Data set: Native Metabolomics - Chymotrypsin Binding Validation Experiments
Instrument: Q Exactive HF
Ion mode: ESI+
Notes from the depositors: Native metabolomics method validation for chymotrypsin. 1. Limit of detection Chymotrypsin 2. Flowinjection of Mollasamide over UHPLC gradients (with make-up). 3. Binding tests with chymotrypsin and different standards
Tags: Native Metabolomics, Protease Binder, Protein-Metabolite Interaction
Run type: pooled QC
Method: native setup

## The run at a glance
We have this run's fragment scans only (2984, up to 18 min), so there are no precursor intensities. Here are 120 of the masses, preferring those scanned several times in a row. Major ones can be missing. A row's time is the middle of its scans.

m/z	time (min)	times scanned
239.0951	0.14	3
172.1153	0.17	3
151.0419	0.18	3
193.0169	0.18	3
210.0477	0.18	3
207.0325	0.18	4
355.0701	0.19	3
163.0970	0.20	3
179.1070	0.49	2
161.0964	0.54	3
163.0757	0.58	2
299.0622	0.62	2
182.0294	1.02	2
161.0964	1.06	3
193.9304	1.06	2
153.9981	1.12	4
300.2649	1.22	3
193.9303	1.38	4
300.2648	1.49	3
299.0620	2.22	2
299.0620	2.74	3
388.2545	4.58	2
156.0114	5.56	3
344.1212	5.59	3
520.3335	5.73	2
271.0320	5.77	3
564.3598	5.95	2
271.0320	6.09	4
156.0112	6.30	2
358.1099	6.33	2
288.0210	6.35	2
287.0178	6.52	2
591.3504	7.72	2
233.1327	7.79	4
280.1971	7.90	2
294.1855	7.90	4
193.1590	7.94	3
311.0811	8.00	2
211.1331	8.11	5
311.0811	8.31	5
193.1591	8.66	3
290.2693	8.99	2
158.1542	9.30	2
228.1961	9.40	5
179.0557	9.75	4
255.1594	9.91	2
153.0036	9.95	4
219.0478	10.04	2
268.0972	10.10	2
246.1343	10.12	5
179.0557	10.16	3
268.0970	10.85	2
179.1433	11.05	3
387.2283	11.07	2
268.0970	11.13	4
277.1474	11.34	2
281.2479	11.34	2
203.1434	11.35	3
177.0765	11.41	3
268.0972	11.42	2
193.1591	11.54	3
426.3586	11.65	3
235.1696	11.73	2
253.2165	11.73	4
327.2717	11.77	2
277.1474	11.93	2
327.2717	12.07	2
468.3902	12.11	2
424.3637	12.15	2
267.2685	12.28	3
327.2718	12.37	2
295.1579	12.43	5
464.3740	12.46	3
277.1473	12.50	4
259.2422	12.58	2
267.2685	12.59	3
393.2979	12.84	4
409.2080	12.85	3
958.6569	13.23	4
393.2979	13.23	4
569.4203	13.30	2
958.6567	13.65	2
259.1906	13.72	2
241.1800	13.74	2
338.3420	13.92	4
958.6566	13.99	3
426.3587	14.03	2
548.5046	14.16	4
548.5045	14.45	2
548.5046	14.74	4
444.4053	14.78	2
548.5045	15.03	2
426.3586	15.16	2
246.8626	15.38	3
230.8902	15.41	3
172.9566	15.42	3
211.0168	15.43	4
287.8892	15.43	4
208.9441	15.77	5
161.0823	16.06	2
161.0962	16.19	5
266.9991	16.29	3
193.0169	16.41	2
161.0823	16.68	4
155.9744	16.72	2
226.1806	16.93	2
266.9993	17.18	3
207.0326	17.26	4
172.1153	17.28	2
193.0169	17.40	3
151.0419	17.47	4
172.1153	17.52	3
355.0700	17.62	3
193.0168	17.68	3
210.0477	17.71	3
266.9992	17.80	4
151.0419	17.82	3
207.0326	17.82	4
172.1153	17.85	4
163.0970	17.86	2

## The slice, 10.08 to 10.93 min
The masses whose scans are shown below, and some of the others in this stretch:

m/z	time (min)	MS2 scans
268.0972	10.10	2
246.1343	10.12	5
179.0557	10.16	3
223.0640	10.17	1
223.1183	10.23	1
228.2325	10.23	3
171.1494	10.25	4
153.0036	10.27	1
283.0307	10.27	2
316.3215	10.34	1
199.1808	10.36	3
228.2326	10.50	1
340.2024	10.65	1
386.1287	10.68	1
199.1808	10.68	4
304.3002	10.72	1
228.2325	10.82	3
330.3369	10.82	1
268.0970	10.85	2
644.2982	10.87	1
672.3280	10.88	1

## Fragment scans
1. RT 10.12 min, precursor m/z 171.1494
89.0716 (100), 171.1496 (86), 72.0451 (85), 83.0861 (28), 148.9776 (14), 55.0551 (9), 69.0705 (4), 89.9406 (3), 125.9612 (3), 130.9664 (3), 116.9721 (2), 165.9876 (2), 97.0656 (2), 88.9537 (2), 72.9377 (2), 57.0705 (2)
Ion C9H19N2O+, likely [M+H]+ of C9H18N2O; structure open.
Chance of each structure for C9H18N2O [M+H]+: 0.24 3-Cyclohexyl-1,1-dimethylurea, CN(C)C(=O)NC1CCCCC1; 0.76 none of these
Annotated peaks: 171.1496 C9H19N2O+ (precursor); 89.0716 C3H9N2O+ (C6H10 lost); 83.0861 C6H11+ (C3H8N2O lost); 72.0451 C3H6NO+ (C6H13N lost); 55.0551 C4H7+ (C5H12N2O lost)

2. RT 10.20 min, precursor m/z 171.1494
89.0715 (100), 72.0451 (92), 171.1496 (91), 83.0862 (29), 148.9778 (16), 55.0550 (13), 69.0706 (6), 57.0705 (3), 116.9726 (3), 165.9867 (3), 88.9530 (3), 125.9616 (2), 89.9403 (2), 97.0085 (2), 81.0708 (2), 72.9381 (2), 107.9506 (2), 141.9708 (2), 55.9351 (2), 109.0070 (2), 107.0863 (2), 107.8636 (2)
Ion C9H19N2O+, likely [M+H]+ of C9H18N2O; structure open.
Chance of each structure for C9H18N2O [M+H]+: 0.23 3-Cyclohexyl-1,1-dimethylurea, CN(C)C(=O)NC1CCCCC1; 0.77 none of these
Annotated peaks: 171.1496 C9H19N2O+ (precursor); 89.0715 C3H9N2O+ (C6H10 lost); 83.0862 C6H11+ (C3H8N2O lost); 72.0451 C3H6NO+ (C6H13N lost); 69.0706 C5H9+ (C4H10N2O lost); 55.0550 C4H7+ (C5H12N2O lost)

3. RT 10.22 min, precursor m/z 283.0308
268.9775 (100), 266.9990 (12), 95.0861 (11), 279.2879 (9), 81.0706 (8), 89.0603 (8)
Small ions: 81.0706 C6H9+. Formula: undetermined. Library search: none.

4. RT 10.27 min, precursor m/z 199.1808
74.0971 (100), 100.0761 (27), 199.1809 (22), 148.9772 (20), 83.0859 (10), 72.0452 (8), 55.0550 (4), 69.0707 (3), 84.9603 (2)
Ion C11H23N2O+, likely [M+H]+ of C11H22N2O; structure open. Likely class: Organic carbonic acids and derivatives.
Chance of each structure for C11H22N2O [M+H]+: 0.20 3-cyclohexyl-1,1-diethylurea, CCN(CC)C(=O)NC1CCCCC1; 0.80 none of these
Annotated peaks: 199.1809 C11H23N2O+ (precursor); 100.0761 C5H10NO+ (C6H13N lost); 83.0859 C6H11+ (C5H12N2O lost); 74.0971 C4H12N+ (C7H11NO lost); 72.0452 C3H6NO+ (C8H17N lost)

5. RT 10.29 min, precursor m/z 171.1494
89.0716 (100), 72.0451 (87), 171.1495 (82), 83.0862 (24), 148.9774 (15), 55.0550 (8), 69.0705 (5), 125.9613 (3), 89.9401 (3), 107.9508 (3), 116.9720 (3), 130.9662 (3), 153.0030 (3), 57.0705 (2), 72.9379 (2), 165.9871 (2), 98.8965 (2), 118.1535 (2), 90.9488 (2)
Ion C9H19N2O+, likely [M+H]+ of C9H18N2O; structure open.
Chance of each structure for C9H18N2O [M+H]+: 0.23 3-Cyclohexyl-1,1-dimethylurea, CN(C)C(=O)NC1CCCCC1; 0.77 none of these
Annotated peaks: 171.1495 C9H19N2O+ (precursor); 89.0716 C3H9N2O+ (C6H10 lost); 83.0862 C6H11+ (C3H8N2O lost); 72.0451 C3H6NO+ (C6H13N lost); 69.0705 C5H9+ (C4H10N2O lost); 55.0550 C4H7+ (C5H12N2O lost)

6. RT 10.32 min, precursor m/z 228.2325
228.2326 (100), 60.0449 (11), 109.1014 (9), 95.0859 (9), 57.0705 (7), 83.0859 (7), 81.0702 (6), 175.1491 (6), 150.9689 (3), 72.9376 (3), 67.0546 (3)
Ion C14H30NO+, likely [M+H]+ of C14H29NO; structure open.
Annotated peaks: 228.2326 C14H30NO+ (precursor); 109.1014 C8H13+; 95.0859 C7H11+; 83.0859 C6H11+ (C8H19NO lost); 81.0702 C6H9+; 67.0546 C5H7+; 60.0449 C2H6NO+ (C12H24 lost); 57.0705 C4H9+ (C10H21NO lost)

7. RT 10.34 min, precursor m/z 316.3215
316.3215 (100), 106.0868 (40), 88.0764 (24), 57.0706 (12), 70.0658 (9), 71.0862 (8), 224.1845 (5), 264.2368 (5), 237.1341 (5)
Ion formula C19H42NO2+; adduct and structure open.
Annotated peaks: 316.3215 C19H42NO2+ (precursor); 71.0862 C5H11+; 57.0706 C4H9+

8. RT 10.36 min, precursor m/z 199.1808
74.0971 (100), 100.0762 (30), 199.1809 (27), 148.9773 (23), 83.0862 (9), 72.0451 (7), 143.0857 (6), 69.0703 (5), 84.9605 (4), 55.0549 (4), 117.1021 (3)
Ion C11H23N2O+, likely [M+H]+ of C11H22N2O; structure open. Likely class: Organic carbonic acids and derivatives.
Chance of each structure for C11H22N2O [M+H]+: 0.20 3-cyclohexyl-1,1-diethylurea, CCN(CC)C(=O)NC1CCCCC1; 0.80 none of these
Annotated peaks: 199.1809 C11H23N2O+ (precursor); 100.0762 C5H10NO+ (C6H13N lost); 83.0862 C6H11+ (C5H12N2O lost); 74.0971 C4H12N+ (C7H11NO lost); 72.0451 C3H6NO+ (C8H17N lost); 69.0703 C5H9+ (C6H14N2O lost)

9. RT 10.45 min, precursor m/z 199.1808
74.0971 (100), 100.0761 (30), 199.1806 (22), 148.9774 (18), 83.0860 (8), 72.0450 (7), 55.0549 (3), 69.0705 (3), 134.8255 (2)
Ion C11H23N2O+, likely [M+H]+ of C11H22N2O; structure open. Likely class: Organic carbonic acids and derivatives.
Chance of each structure for C11H22N2O [M+H]+: 0.20 3-cyclohexyl-1,1-diethylurea, CCN(CC)C(=O)NC1CCCCC1; 0.80 none of these
Annotated peaks: 199.1806 C11H23N2O+ (precursor); 100.0761 C5H10NO+ (C6H13N lost); 83.0860 C6H11+ (C5H12N2O lost); 74.0971 C4H12N+ (C7H11NO lost); 72.0450 C3H6NO+ (C8H17N lost)

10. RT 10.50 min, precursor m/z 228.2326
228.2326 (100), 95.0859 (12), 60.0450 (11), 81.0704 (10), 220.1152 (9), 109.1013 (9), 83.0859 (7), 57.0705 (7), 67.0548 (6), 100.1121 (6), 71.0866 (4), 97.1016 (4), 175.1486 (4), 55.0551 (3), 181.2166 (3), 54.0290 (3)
Ion formula C14H30NO+; adduct and structure open.
Chance of each structure for C14H29NO [M+H]+: 0.12 N-dodecylacetamide, CCCCCCCCCCCCNC(C)=O; 0.88 none of these
Annotated peaks: 228.2326 C14H30NO+ (precursor); 109.1013 C8H13+; 100.1121 C6H14N+ (C8H16O lost); 97.1016 C7H13+ (C7H17NO lost); 95.0859 C7H11+; 83.0859 C6H11+ (C8H19NO lost); 81.0704 C6H9+; 71.0866 C5H11+ (C9H19NO lost); 67.0548 C5H7+; 60.0450 C2H6NO+ (C12H24 lost); 57.0705 C4H9+ (C10H21NO lost); 55.0551 C4H7+ (C10H23NO lost)

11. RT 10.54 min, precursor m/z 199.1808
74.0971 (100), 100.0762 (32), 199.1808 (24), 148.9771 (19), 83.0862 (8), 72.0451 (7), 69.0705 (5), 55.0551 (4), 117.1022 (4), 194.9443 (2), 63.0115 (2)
Ion C11H23N2O+, likely [M+H]+ of C11H22N2O; structure open. Likely class: Organic carbonic acids and derivatives.
Chance of each structure for C11H22N2O [M+H]+: 0.20 3-cyclohexyl-1,1-diethylurea, CCN(CC)C(=O)NC1CCCCC1; 0.80 none of these
Annotated peaks: 199.1808 C11H23N2O+ (precursor); 100.0762 C5H10NO+ (C6H13N lost); 83.0862 C6H11+ (C5H12N2O lost); 74.0971 C4H12N+ (C7H11NO lost); 72.0451 C3H6NO+ (C8H17N lost); 69.0705 C5H9+ (C6H14N2O lost)

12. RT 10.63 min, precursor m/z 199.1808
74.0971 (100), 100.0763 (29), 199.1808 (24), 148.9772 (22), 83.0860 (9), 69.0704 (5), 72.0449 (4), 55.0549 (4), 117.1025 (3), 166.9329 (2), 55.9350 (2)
Ion C11H23N2O+, likely [M+H]+ of C11H22N2O; structure open. Likely class: Organic carbonic acids and derivatives.
Chance of each structure for C11H22N2O [M+H]+: 0.20 3-cyclohexyl-1,1-diethylurea, CCN(CC)C(=O)NC1CCCCC1; 0.80 none of these
Annotated peaks: 199.1808 C11H23N2O+ (precursor); 100.0763 C5H10NO+ (C6H13N lost); 83.0860 C6H11+ (C5H12N2O lost); 74.0971 C4H12N+ (C7H11NO lost); 72.0449 C3H6NO+ (C8H17N lost); 69.0704 C5H9+ (C6H14N2O lost); 55.0549 C4H7+ (C7H16N2O lost)

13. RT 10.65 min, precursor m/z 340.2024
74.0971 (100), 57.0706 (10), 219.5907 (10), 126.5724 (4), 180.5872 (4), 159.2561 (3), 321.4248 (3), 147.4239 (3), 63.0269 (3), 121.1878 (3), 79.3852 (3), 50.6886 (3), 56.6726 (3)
Ion C20H26N3O2+, likely [M+H]+ of C20H25N3O2; structure open.
Annotated peaks: 74.0971 C4H12N+; 57.0706 C4H9+

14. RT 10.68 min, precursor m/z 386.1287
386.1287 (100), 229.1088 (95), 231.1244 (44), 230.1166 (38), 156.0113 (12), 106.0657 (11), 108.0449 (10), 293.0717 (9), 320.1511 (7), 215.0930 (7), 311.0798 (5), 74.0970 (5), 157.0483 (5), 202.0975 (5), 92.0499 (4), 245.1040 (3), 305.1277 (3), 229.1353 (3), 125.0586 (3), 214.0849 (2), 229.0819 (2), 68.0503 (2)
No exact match. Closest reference: Sulfapyrazole, Cc1cc(NS(=O)(=O)c2ccc(N)cc2)n(-c2ccccc2)n1 ([M+H]+ 329.1067), shifted by +57.0215 (+C2H3NO). (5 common, 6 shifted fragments) Ion C18H20N5O3S+, neutral C18H19N5O3S. The scaffold is a hypothesis.
Annotated peaks: 386.1287 C18H20N5O3S+ (precursor); 293.0717 C12H13N4O3S+ (C6H7N lost); 231.1244 C12H15N4O+ (C6H5NO2S lost); 230.1166 C12H14N4O+•; 229.1088 C12H13N4O+ (C6H7NO2S lost); 215.0930 C11H11N4O+ (C7H9NO2S lost); 202.0975 C11H12N3O+ (C7H8N2O2S lost); 156.0113 C6H6NO2S+; 108.0449 C6H6NO+; 106.0657 C7H8N+; 92.0499 C6H6N+; 68.0503 C4H6N+

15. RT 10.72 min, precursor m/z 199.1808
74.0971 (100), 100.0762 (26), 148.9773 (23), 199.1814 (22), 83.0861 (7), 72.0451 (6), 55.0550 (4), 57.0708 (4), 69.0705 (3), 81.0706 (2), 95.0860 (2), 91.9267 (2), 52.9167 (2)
Ion C11H23N2O+, likely [M+H]+ of C11H22N2O; structure open. Likely class: Organic carbonic acids and derivatives.
Chance of each structure for C11H22N2O [M+H]+: 0.20 3-cyclohexyl-1,1-diethylurea, CCN(CC)C(=O)NC1CCCCC1; 0.80 none of these
Annotated peaks: 199.1814 C11H23N2O+ (precursor); 100.0762 C5H10NO+ (C6H13N lost); 83.0861 C6H11+ (C5H12N2O lost); 74.0971 C4H12N+ (C7H11NO lost); 72.0451 C3H6NO+ (C8H17N lost)

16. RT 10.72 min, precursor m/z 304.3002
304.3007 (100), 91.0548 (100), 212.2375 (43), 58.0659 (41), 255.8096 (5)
[M]+ of C21H38N: Benzododecinium, CCCCCCCCCCCC[N+](C)(C)Cc1ccccc1, or an isomer much like it. Likely class: Benzene and substituted derivatives.
Annotated peaks: 304.3007 C21H38N+ (precursor); 212.2375 C14H30N+ (C7H8 lost); 91.0548 C7H7+; 58.0659 C3H8N+

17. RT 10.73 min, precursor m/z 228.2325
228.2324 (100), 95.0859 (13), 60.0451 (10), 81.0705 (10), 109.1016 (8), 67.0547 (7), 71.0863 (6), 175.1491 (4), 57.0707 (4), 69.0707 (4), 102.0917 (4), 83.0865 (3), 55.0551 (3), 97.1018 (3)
Ion C14H30NO+, likely [M+H]+ of C14H29NO; structure open.
Annotated peaks: 228.2324 C14H30NO+ (precursor); 109.1016 C8H13+; 102.0917 C5H12NO+ (C9H18 lost); 97.1018 C7H13+ (C7H17NO lost); 95.0859 C7H11+; 83.0865 C6H11+ (C8H19NO lost); 81.0705 C6H9+; 71.0863 C5H11+ (C9H19NO lost); 69.0707 C5H9+ (C9H21NO lost); 67.0547 C5H7+; 60.0451 C2H6NO+ (C12H24 lost); 57.0707 C4H9+ (C10H21NO lost); 55.0551 C4H7+ (C10H23NO lost)

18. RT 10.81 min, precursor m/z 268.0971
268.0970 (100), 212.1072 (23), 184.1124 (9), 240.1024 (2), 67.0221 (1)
Ion formula C16H14NO3+; adduct and structure open. Likely class: Coumarins and derivatives.
Annotated peaks: 268.0970 C16H14NO3+ (precursor); 240.1024 C15H14NO2+ (CO lost); 212.1072 C14H14NO+ (C2O2 lost); 184.1124 C13H14N+ (C3O3 lost)

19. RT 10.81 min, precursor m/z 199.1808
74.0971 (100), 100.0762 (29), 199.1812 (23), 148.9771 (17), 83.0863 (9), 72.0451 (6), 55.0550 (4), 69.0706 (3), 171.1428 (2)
Ion C11H23N2O+, likely [M+H]+ of C11H22N2O; structure open. Likely class: Organic carbonic acids and derivatives.
Chance of each structure for C11H22N2O [M+H]+: 0.20 3-cyclohexyl-1,1-diethylurea, CCN(CC)C(=O)NC1CCCCC1; 0.80 none of these
Annotated peaks: 199.1812 C11H23N2O+ (precursor); 100.0762 C5H10NO+ (C6H13N lost); 83.0863 C6H11+ (C5H12N2O lost); 74.0971 C4H12N+ (C7H11NO lost); 72.0451 C3H6NO+ (C8H17N lost); 55.0550 C4H7+ (C7H16N2O lost)

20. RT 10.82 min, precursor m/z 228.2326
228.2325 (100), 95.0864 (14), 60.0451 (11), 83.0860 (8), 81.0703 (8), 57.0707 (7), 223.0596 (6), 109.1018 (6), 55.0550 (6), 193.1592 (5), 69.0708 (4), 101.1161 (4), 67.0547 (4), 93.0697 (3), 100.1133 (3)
Ion C14H30NO+, likely [M+H]+ of C14H29NO; structure open.
Chance of each structure for C14H29NO [M+H]+: 0.07 2-aminotetradec-3-en-1-ol, CCCCCCCCCCC=CC(N)CO; 0.93 none of these
Annotated peaks: 228.2325 C14H30NO+ (precursor); 109.1018 C8H13+; 100.1133 C6H14N+ (C8H16O lost); 95.0864 C7H11+; 93.0697 C7H9+; 83.0860 C6H11+ (C8H19NO lost); 81.0703 C6H9+; 69.0708 C5H9+ (C9H21NO lost); 67.0547 C5H7+; 60.0451 C2H6NO+ (C12H24 lost); 57.0707 C4H9+ (C10H21NO lost); 55.0550 C4H7+ (C10H23NO lost)

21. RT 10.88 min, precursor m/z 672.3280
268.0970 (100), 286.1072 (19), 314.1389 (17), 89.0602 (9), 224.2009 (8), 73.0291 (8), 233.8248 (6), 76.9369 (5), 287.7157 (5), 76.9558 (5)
Small ions: 89.0602 C4H9O2+, 73.0291 C3H5O2+. Formula: undetermined. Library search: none.

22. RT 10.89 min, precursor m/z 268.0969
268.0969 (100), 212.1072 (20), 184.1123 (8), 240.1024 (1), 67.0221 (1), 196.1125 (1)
Ion formula C16H14NO3+; adduct and structure open. Likely class: Coumarins and derivatives.
Annotated peaks: 268.0969 C16H14NO3+ (precursor); 240.1024 C15H14NO2+ (CO lost); 212.1072 C14H14NO+ (C2O2 lost); 184.1123 C13H14N+ (C3O3 lost)

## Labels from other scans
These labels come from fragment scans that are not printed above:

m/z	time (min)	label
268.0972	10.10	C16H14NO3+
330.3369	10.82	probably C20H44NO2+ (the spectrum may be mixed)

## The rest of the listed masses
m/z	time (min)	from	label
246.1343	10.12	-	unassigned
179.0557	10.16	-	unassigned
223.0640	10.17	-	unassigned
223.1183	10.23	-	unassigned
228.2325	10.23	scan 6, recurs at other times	probably C14H29NO [M+H]+ (perhaps background, or a peak's tail)
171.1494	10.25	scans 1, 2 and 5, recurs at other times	probably C9H18N2O [M+H]+ (perhaps background, or a peak's tail)
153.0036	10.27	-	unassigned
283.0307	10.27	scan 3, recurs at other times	unassigned (perhaps background, or a peak's tail)
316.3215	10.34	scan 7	C19H42NO2+
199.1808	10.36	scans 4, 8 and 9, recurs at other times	probably C11H22N2O [M+H]+ (perhaps background, or a peak's tail)
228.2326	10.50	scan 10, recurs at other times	C14H30NO+ (perhaps background, or a peak's tail)
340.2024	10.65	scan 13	probably C20H25N3O2 [M+H]+
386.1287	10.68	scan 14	probably C18H19N5O3S [M+H]+
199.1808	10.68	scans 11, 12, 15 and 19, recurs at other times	probably C11H22N2O [M+H]+ (perhaps background, or a peak's tail)
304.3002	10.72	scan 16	Benzododecinium or an isomer, C21H38N [M]+, usually a lab contaminant
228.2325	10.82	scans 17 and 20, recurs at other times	probably C14H29NO [M+H]+ (perhaps background, or a peak's tail)
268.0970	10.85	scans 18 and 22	C16H14NO3+
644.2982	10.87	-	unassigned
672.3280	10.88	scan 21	unassigned